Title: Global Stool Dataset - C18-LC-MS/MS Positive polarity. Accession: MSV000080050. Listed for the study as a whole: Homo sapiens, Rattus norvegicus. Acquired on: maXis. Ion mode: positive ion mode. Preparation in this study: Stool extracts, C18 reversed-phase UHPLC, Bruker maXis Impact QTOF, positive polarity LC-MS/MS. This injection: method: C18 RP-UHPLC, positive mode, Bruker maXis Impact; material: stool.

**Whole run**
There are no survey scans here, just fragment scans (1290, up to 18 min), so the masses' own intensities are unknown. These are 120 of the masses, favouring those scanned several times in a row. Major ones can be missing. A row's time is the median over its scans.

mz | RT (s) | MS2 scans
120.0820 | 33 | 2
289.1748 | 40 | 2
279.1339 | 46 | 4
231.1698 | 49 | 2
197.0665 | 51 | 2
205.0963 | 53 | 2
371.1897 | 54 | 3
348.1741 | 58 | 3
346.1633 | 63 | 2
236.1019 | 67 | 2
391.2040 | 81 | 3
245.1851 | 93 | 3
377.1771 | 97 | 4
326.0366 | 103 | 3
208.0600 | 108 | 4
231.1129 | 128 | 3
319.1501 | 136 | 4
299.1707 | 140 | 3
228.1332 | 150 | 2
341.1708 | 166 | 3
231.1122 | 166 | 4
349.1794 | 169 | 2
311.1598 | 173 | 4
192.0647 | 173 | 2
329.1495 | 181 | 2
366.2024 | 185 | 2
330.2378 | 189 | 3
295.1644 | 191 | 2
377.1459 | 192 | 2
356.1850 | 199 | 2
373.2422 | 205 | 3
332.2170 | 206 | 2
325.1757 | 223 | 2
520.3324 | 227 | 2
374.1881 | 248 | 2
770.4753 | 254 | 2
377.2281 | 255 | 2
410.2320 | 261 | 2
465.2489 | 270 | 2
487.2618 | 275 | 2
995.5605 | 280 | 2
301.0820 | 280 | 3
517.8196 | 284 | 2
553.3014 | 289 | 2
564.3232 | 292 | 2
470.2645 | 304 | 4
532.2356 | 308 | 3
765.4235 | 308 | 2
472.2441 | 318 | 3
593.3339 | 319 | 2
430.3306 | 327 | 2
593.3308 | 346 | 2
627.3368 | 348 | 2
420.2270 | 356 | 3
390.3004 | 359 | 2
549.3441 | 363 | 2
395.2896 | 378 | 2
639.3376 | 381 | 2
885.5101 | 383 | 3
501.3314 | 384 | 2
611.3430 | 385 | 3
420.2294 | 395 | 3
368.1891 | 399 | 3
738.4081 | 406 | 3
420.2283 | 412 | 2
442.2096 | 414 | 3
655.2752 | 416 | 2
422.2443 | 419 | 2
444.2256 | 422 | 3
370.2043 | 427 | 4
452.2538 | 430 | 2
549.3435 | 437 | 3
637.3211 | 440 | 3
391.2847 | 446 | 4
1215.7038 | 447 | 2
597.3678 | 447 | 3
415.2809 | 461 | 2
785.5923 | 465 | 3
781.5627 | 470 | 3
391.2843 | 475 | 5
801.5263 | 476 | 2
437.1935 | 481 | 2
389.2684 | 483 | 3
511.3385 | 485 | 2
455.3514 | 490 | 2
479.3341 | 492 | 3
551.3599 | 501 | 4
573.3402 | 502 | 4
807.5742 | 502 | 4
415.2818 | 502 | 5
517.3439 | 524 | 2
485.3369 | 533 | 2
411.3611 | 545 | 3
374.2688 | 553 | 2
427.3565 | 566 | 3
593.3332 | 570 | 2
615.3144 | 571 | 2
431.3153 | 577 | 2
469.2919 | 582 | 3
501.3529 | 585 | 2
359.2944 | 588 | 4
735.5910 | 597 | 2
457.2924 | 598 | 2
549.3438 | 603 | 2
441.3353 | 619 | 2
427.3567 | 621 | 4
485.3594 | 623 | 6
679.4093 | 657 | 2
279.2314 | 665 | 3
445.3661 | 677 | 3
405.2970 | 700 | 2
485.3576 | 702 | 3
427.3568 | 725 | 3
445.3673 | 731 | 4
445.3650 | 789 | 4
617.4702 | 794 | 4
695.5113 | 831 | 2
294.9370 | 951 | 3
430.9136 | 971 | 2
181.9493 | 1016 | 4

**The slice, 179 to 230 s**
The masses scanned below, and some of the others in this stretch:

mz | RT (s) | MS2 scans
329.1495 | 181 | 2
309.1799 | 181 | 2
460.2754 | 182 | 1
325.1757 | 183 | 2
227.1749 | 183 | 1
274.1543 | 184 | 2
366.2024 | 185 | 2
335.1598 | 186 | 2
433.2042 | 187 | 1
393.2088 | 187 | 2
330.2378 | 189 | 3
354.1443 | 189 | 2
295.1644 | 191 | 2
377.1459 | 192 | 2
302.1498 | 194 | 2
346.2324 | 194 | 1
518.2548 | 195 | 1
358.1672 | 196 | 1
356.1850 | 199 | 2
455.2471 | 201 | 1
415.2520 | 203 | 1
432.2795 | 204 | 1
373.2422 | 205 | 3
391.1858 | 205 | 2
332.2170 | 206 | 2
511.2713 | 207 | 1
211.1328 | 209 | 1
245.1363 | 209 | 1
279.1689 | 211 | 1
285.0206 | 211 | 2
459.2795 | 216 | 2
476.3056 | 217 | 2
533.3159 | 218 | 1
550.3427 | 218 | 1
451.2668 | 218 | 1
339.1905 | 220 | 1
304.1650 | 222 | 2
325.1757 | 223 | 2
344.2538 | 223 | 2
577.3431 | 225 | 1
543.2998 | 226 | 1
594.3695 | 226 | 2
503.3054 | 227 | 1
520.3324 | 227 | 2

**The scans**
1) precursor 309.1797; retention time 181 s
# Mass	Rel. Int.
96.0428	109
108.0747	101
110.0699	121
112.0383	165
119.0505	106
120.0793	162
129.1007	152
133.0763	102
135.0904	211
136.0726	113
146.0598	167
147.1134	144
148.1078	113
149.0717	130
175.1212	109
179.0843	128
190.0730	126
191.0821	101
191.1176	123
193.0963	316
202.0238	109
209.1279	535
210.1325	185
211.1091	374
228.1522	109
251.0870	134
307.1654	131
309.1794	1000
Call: Tentative composition C16H25N2O4+. A better scan would help confirm this. (p = 0.77).
Peaks:
309.1794 C16H25N2O4+ precursor
209.1279 C11H17N2O2+ (C5H8O2 lost)
193.0963 C10H13N2O2+ (C6H12O2 lost)
191.1176 C11H15N2O+ (C5H10O3 lost)
191.0821 C10H11N2O2+ (C6H14O2 lost)
190.0730 C10H10N2O2+•
179.0843 C14H11+
149.0717 C8H9N2O+ (C8H16O3 lost)
147.1134 C6H15N2O2+ (C10H10O2 lost)
146.0598 C9H8NO+ (C7H17NO3 lost)
135.0904 C8H11N2+ (C8H14O4 lost)
133.0763 C8H9N2+ (C8H16O4 lost)
120.0793 C8H10N+ (C8H15NO4 lost)
112.0383 C5H6NO2+ (C11H19NO2 lost)

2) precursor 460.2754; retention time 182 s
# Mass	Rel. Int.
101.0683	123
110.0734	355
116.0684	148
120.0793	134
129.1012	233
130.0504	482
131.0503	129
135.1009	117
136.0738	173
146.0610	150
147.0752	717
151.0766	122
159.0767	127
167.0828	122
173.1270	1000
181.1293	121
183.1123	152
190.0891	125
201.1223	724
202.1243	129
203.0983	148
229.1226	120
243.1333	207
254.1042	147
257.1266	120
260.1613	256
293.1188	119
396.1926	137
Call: Fragments with one fitting formula: 147.0752 C5H11N2O3+, 135.1009 C6H15O3+, 130.0504 C5H8NO3+.

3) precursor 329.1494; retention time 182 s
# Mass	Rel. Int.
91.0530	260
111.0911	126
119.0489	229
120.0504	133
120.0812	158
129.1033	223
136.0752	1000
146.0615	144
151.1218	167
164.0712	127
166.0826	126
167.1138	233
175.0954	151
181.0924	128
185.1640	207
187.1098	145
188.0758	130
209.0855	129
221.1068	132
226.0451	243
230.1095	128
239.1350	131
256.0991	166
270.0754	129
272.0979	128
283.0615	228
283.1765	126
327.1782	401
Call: Ion C18H21N2O4+, likely [M+H]+ of C18H20N2O4; structure open.

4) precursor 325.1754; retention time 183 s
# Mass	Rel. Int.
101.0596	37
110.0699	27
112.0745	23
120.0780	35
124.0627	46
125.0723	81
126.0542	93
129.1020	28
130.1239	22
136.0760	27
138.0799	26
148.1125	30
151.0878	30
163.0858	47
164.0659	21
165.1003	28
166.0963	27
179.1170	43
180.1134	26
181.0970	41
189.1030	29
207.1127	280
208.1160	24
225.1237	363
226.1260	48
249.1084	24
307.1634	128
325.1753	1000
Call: Ion C16H25N2O5+, likely [M+H]+ of C16H24N2O5; structure open. A better scan would help confirm this. (p = 0.71).
Peaks:
325.1753 C16H25N2O5+ precursor
307.1634 C16H23N2O4+ (H2O lost)
225.1237 C11H17N2O3+ (C5H8O2 lost)
207.1127 C11H15N2O2+ (C5H10O3 lost)
189.1030 C11H13N2O+ (C5H12O4 lost)
181.0970 C9H13N2O2+ (C7H12O3 lost)
179.1170 C10H15N2O+ (C6H10O4 lost)
163.0858 C9H11N2O+ (C7H14O4 lost)
148.1125 C10H14N+ (C6H11NO5 lost)
136.0760 C8H10NO+ (C8H15NO4 lost)
129.1020 C6H13N2O+ (C10H12O4 lost)
126.0542 C6H8NO2+ (C10H17NO3 lost)
124.0627 C6H8N2O+•
112.0745 C6H10NO+
101.0596 C5H9O2+
Possible structures for C16H24N2O5 [M+H]+ (probability):
Z-DAP(BOC)-OL, CC(C)(C)OC(=O)NCC(CO)NC(=O)OCc1ccccc1 (0.05)
CC(C)(C)OC(=O)NC(CO)CNC(=O)OCc1ccccc1 (0.03)
CC(C)(C)OC(=O)N1C(=O)CCC2(CNCC3(CC3)OC2)C1=O (0.03)
something else (0.89)

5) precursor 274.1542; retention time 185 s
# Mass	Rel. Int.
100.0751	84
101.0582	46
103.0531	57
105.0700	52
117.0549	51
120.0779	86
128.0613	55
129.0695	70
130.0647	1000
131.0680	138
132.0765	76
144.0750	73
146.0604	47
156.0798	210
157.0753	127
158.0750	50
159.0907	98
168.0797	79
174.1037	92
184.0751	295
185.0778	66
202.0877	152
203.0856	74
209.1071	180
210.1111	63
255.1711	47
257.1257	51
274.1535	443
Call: Likely calcium adduct ion: CaC9H27N2O3Na+. (p = 0.50)

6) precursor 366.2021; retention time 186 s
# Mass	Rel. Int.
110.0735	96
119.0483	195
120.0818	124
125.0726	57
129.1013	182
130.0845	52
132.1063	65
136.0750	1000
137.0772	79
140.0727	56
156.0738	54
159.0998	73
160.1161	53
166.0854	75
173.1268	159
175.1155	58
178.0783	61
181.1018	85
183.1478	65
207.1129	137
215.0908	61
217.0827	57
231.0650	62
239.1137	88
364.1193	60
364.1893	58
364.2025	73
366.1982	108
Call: Ion C18H28N3O5+, likely [M+H]+ of C18H27N3O5; structure open. (p = 0.95).
Peaks:
366.1982 C18H28N3O5+ precursor
217.0827 C8H13N2O5+ (C10H15N lost)
215.0908 C10H15O5+ (C8H13N3 lost)
207.1129 C11H15N2O2+ (C7H13NO3 lost)
183.1478 C10H19N2O+ (C8H9NO4 lost)
181.1018 C14H13+
173.1268 C8H17N2O2+ (C10H11NO3 lost)
166.0854 C9H12NO2+
136.0750 C8H10NO+
129.1013 C6H13N2O+
119.0483 C8H7O+
Possible structures for C18H27N3O5 [M+H]+ (probability):
Tyr-Ala-Leu, CC(C)CC(NC(=O)C(C)NC(=O)C(N)Cc1ccc(O)cc1)C(=O)O (0.19)
Tyr-Ala-Ile, CCC(C)C(NC(=O)C(C)NC(=O)C(N)Cc1ccc(O)cc1)C(=O)O (0.06)
something else (0.75)

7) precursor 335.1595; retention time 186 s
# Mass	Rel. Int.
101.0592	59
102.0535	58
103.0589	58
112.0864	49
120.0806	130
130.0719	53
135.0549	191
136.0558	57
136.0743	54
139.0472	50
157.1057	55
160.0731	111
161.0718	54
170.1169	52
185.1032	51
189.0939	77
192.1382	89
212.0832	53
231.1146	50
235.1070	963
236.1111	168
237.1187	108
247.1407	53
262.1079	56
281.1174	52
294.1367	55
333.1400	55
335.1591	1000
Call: Ion C17H23N2O5+, likely [M+H]+ of C17H22N2O5; structure open. A better scan would help confirm this. (p = 0.74).
Peaks:
335.1591 C17H23N2O5+ precursor
262.1079 C14H16NO4+ (C3H7NO lost)
235.1070 C12H15N2O3+ (C5H8O2 lost)
192.1382 C12H18NO+ (C5H5NO4 lost)
170.1169 C9H16NO2+ (C8H7NO3 lost)
136.0743 C8H10NO+ (C9H13NO4 lost)
135.0549 C7H7N2O+
120.0806 C8H10N+
101.0592 C5H9O2+

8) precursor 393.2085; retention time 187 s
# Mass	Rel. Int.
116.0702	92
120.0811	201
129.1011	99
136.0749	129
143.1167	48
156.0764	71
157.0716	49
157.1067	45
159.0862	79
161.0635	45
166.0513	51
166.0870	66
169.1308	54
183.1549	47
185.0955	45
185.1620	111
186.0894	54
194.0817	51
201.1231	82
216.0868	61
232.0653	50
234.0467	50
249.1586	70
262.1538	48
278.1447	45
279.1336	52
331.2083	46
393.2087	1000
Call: Fragments with one fitting formula: 166.0870 C9H12NO2+, 120.0811 C8H10N+, 116.0702 C5H10NO2+.

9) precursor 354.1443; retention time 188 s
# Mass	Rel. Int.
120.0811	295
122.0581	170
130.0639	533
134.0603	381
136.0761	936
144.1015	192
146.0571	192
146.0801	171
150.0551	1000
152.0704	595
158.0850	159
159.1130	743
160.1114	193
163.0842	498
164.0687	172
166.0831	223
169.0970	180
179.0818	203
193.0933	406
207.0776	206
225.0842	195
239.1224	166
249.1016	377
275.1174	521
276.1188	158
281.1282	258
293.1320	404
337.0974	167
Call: Ion C19H20N3O4+, likely [M+H]+ of C19H19N3O4; structure open. A better scan would help confirm this. (p = 0.80).
Peaks:
281.1282 C17H17N2O2+ (C2H3NO2 lost)
275.1174 C18H15N2O+ (CH5NO3 lost)
249.1016 C16H13N2O+ (C3H7NO3 lost)
207.0776 C13H9N3+•
179.0818 C9H11N2O2+ (C10H9NO2 lost)
169.0970 C8H13N2O2+ (C11H7NO2 lost)
160.1114 C11H14N+ (C8H6N2O4 lost)
152.0704 C8H10NO2+
150.0551 C8H8NO2+
146.0801 C6H12NO3+
144.1015 C7H14NO2+
136.0761 C8H10NO+
134.0603 C8H8NO+
130.0639 C9H8N+
120.0811 C8H10N+
Possible structures for C19H19N3O4 [M+H]+ (probability):
Cc1ncc(CO)c(C2NC(C(=O)O)Cc3c2[nH]c2ccccc32)c1O (0.33)
Cc1ncc(CO)c(C=NC(Cc2c[nH]c3ccccc23)C(=O)O)c1O (0.07)
something else (0.60)

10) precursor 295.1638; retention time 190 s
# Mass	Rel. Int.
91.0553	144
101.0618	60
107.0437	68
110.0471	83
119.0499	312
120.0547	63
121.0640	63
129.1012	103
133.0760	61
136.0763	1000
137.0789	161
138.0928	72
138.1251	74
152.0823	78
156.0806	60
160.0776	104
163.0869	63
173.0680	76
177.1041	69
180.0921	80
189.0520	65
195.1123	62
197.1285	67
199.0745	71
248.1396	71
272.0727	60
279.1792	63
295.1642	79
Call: Ion C15H23N2O4+, likely [M+H]+ of C15H22N2O4; structure open. (p = 0.80). Class: Carboxylic acids and derivatives.
Peaks:
295.1642 C15H23N2O4+ precursor
199.0745 C13H11O2+
197.1285 C10H17N2O2+ (C5H6O2 lost)
195.1123 C10H15N2O2+ (C5H8O2 lost)
163.0869 C9H11N2O+ (C6H12O3 lost)
156.0806 C11H10N+
136.0763 C8H10NO+ (C7H13NO3 lost)
133.0760 C8H9N2+ (C7H14O4 lost)
129.1012 C6H13N2O+ (C9H10O3 lost)
121.0640 C8H9O+ (C7H14N2O3 lost)
119.0499 C8H7O+ (C7H16N2O3 lost)
107.0437 C2H7N2O3+ (C13H16O lost)

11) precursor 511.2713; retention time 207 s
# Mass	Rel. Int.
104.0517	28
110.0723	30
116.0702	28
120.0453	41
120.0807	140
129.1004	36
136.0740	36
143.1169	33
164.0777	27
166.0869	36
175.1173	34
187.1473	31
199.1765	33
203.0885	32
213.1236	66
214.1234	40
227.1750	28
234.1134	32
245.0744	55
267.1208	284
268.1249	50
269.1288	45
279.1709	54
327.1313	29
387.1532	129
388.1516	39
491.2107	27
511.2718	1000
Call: Fragments with one fitting formula: 166.0869 C9H12NO2+, 120.0807 C8H10N+, 116.0702 C5H10NO2+.

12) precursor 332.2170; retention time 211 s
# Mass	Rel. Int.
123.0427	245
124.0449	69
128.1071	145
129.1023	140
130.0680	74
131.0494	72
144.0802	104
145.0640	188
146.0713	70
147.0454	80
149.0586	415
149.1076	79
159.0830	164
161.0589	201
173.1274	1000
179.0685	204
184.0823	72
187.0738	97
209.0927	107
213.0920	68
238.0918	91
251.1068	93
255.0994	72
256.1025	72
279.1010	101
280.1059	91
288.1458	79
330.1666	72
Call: Ion C15H30N3O5+, likely [M+H]+ of C15H29N3O5; structure open. (p = 0.92). Class: Carboxylic acids and derivatives. A better scan would help confirm this.
Peaks:
173.1274 C8H17N2O2+ (C7H13NO3 lost)
161.0589 C10H9O2+
149.1076 C9H13N2+
149.0586 C9H9O2+
146.0713 C8H8N3+
145.0640 C10H9O+
144.0802 C10H10N+
131.0494 C9H7O+
129.1023 C6H13N2O+
128.1071 C7H14NO+

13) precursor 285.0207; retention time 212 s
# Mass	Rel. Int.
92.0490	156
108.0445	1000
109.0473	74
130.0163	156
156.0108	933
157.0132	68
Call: [M+H]+ of C10H9ClN4O2S, probably Sulfachloropyridazine, Nc1ccc(S(=O)(=O)Nc2ccc(Cl)nn2)cc1. (p = 0.89). Class: Benzene and substituted derivatives.
Peaks:
156.0108 C6H6NO2S+ (*S(=O)(=O)c1ccc(N)cc1)
130.0163 C4H5ClN3+ (*Nc1ccc(Cl)nn1)
108.0445 C6H6NO+ (C4H4ClN3OS lost)
92.0490 C6H6N+ (*c1ccc(N)cc1)
Possible structures for C10H9ClN4O2S [M+H]+ (probability):
Sulfachloropyridazine, Nc1ccc(S(=O)(=O)Nc2ccc(Cl)nn2)cc1 (0.89)
Sulfaclozine, Nc1ccc(S(=O)(=O)Nc2cncc(Cl)n2)cc1 (0.04)
something else (0.07)

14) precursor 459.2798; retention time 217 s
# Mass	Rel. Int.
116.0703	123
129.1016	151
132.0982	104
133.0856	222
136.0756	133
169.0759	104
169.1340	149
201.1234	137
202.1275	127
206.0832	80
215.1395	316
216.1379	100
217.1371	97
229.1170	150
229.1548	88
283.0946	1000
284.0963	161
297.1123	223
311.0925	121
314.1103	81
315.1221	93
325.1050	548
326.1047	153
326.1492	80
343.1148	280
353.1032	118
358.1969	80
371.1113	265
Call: Fragments with one fitting formula: 169.1340 C9H17N2O+, 116.0703 C5H10NO2+.

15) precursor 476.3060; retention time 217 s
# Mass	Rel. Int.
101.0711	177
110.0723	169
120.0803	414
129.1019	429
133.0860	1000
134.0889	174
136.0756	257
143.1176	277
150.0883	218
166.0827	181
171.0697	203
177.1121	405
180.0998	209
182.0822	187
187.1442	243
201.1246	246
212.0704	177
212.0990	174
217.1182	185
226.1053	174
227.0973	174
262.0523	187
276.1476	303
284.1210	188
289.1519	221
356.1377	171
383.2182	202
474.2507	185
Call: Tentative composition C20H46NO11+. A better scan would help confirm this.

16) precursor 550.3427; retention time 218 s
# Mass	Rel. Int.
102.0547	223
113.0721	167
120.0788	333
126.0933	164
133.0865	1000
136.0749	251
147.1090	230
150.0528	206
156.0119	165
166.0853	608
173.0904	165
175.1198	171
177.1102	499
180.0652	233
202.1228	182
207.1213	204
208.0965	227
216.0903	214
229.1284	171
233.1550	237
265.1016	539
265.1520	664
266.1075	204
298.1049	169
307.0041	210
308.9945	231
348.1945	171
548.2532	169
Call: Fragments with one fitting formula: 102.0547 C4H8NO2+.

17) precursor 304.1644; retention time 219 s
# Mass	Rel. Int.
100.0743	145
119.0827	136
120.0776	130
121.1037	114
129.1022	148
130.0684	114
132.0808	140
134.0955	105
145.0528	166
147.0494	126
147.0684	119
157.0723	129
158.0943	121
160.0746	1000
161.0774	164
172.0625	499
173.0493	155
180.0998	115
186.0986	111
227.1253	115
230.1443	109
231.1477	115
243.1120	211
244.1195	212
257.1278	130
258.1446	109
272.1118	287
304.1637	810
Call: Formula candidates: C16H22N3O3+ 0.13. Fragments with one fitting formula: 134.0955 C9H12N+, 132.0808 C9H10N+.

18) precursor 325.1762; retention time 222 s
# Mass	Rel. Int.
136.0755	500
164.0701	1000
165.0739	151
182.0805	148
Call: Tentative composition C16H25N2O5+. The call may need more than this one scan. (p = 0.71).
Peaks:
182.0805 C9H12NO3+ (C7H13NO2 lost)
164.0701 C9H10NO2+ (C7H15NO3 lost)
136.0755 C8H10NO+ (C8H15NO4 lost)

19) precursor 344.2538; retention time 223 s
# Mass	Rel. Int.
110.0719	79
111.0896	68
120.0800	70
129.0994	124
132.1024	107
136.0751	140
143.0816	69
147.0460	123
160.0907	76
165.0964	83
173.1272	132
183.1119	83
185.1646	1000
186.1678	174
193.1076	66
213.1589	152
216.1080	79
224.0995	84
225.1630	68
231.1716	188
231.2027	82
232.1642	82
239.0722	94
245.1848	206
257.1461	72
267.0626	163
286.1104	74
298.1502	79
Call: Tentative composition C17H34N3O4+. (p = 0.89).
Peaks:
245.1848 C12H25N2O3+ (C5H9NO lost)
232.1642 C10H22N3O3+ (C7H12O lost)
231.1716 C14H21N3+•
213.1589 C11H21N2O2+ (C6H13NO2 lost)
185.1646 C10H21N2O+ (C7H13NO3 lost)
183.1119 C9H15N2O2+ (C8H19NO2 lost)
173.1272 C8H17N2O2+ (C9H17NO2 lost)
143.0816 C6H11N2O2+
136.0751 C8H10NO+
132.1024 C6H14NO2+
120.0800 C8H10N+
110.0719 C5H8N3+
Possible structures for C17H33N3O4 [M+H]+ (probability):
Val-Ile-Ile, CCC(C)C(NC(=O)C(NC(=O)C(N)C(C)C)C(C)CC)C(=O)O (0.15)
Val-Ile-Leu, CCC(C)C(NC(=O)C(N)C(C)C)C(=O)NC(CC(C)C)C(=O)O (0.10)
Val-Leu-Ile, CCC(C)C(NC(=O)C(CC(C)C)NC(=O)C(N)C(C)C)C(=O)O (0.06)
Ile-Val-Leu, CCC(C)C(N)C(=O)NC(C(=O)NC(CC(C)C)C(=O)O)C(C)C (0.05)
Leu-Val-Ile, CCC(C)C(NC(=O)C(NC(=O)C(N)CC(C)C)C(C)C)C(=O)O (0.04)
something else (0.60)

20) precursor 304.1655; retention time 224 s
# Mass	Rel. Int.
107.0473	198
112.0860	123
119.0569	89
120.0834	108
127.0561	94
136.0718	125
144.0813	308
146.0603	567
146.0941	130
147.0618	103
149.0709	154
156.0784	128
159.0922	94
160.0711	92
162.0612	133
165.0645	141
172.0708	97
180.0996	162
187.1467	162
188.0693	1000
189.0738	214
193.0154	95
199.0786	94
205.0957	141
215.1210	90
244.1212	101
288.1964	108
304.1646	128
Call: [M+H]+ of C16H21N3O3; a weak lead is Val-trp, CC(C)C(N)C(=O)NC(Cc1c[nH]c2ccccc12)C(=O)O or something close to it. (p = 0.64).
Peaks:
304.1646 C16H22N3O3+ precursor
244.1212 C14H16N2O2+•
205.0957 C11H13N2O2+ (C5H9NO lost)
188.0693 C11H10NO2+ (C5H12N2O lost)
187.1467 C14H19+ (C2H3N3O3 lost)
172.0708 C6H10N3O3+ (C10H12 lost)
165.0645 C8H9N2O2+ (C8H13NO lost)
160.0711 C5H10N3O3+ (C11H12 lost)
159.0922 C10H11N2+ (C6H11NO3 lost)
149.0709 C8H9N2O+ (C8H13NO2 lost)
146.0603 C9H8NO+ (C7H14N2O2 lost)
144.0813 C10H10N+ (C6H12N2O3 lost)
136.0718 C3H10N3O3+ (C13H12 lost)
112.0860 C5H10N3+ (C11H12O3 lost)
107.0473 C5H5N3+•
Possible structures for C16H21N3O3 [M+H]+ (probability):
Val-trp, CC(C)C(N)C(=O)NC(Cc1c[nH]c2ccccc12)C(=O)O (0.14)
2-(2-aminopentanoylamino)-3-(1H-indol-3-yl)propanoic acid, CCCC(N)C(=O)NC(Cc1c[nH]c2ccccc12)C(=O)O (0.09)
something else (0.77)

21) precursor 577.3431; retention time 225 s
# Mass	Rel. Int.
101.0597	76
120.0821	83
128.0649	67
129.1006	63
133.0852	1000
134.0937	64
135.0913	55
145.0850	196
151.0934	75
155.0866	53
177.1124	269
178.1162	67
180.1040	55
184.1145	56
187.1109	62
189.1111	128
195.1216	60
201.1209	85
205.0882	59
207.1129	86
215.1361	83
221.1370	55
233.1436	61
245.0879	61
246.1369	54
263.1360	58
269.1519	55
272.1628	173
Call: Composition C25H53O14+; not identified further. This ion alone may not settle the call. (p = 0.96).
Peaks:
269.1519 C18H21O2+
245.0879 C7H17O9+
221.1370 C10H21O5+
195.1216 C8H19O5+
189.1111 C9H17O4+
187.1109 C13H15O+
177.1124 C8H17O4+
145.0850 C7H13O3+
133.0852 C6H13O3+
101.0597 C5H9O2+

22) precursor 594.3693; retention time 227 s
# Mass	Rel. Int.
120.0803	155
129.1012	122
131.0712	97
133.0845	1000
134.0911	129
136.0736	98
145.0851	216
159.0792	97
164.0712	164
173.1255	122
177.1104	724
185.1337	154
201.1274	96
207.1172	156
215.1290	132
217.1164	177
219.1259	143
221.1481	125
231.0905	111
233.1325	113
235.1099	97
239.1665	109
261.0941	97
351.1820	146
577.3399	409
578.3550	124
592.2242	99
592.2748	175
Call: Ion C25H56NO14+, likely [M+NH4]+ of C25H52O14; structure open. A better scan would help confirm this. (p = 0.91).
Peaks:
577.3399 C25H53O14+ (NH3 lost)
239.1665 C17H21N+•
235.1099 C17H15O+
233.1325 C18H17+
219.1259 C13H17NO2+•
215.1290 C14H17NO+•
207.1172 C16H15+
201.1274 C14H17O+
177.1104 C8H17O4+
164.0712 C9H10NO2+
159.0792 C11H11O+
145.0851 C7H13O3+
133.0845 C6H13O3+
Possible structures for C25H52O14 [M+NH4]+ (probability):
OCCOCCOCCOCCOCCOCCOCC(O)COCCOCCOCCOCCOCCO (in silico) (0.12)
COC(O)COCCOCCOCCOCCOCCOCCOCCOCCOCCOCCOCCO (0.07)
something else (0.81)

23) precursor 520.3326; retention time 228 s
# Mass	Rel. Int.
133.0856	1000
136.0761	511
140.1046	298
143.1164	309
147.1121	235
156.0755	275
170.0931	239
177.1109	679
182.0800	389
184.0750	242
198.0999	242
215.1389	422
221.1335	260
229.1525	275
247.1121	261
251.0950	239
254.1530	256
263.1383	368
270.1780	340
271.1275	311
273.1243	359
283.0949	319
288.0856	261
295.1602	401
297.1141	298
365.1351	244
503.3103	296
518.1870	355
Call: Tentative composition C22H50NO12+. A better scan would help confirm this.

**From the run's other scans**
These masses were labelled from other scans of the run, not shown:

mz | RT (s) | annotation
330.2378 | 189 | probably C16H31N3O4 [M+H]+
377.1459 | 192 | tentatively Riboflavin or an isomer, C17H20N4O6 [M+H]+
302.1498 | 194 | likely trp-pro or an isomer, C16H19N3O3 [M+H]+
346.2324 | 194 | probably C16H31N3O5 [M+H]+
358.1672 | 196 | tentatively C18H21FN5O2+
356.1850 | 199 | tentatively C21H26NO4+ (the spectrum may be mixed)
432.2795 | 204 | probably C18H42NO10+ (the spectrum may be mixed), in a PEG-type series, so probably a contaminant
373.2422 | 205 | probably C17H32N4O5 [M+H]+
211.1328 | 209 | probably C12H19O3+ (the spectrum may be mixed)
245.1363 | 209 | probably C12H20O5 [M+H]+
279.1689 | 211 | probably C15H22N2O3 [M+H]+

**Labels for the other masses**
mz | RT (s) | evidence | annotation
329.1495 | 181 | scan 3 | probably C18H20N2O4 [M+H]+
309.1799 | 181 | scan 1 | tentatively C16H25N2O4+
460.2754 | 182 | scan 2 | not assigned
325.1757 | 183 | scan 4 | probably C16H24N2O5 [M+H]+
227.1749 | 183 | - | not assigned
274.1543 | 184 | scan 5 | probably a calcium adduct ion
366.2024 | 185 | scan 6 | probably C18H27N3O5 [M+H]+
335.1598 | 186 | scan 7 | probably C17H22N2O5 [M+H]+
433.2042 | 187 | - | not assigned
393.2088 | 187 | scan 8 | not assigned
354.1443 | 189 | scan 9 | probably C19H19N3O4 [M+H]+
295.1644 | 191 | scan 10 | probably C15H22N2O4 [M+H]+
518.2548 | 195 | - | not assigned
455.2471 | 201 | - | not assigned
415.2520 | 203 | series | probably a PEG-type polymer or detergent, one of a series with steps of C2H4O
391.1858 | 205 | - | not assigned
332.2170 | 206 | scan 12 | probably C15H29N3O5 [M+H]+
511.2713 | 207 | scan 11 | not assigned
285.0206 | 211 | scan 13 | likely Sulfachloropyridazine, C10H9ClN4O2S [M+H]+, often an added standard
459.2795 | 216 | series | probably a PEG-type polymer or detergent, one of a series with steps of C2H4O
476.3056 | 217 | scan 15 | tentatively C20H46NO11+, in a PEG-type series, so probably a contaminant
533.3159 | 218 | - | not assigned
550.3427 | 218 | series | probably a PEG-type polymer or detergent, one of a series with steps of C2H4O
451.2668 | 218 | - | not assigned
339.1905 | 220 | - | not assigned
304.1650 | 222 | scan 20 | tentatively Val-trp or an isomer, C16H21N3O3 [M+H]+
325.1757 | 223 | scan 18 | tentatively C16H25N2O5+
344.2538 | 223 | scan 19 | tentatively C17H34N3O4+
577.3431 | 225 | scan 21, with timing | probably [M+H]+ of the molecule that gives 594.3695 (C25H52O14), in a PEG-type series, so probably a contaminant
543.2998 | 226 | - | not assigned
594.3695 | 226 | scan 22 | probably C25H52O14 [M+NH4]+, in a PEG-type series, so probably a contaminant
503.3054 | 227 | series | probably a PEG-type polymer or detergent, one of a series with steps of C2H4O
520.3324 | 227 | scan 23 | tentatively C22H50NO12+, in a PEG-type series, so probably a contaminant

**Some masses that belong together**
- At 226 s, 2 masses probably come from one molecule, C25H52O14, in a PEG-type series, so probably a contaminant: 594.3695 [M+NH4]+ and 577.3431 [M+H]+.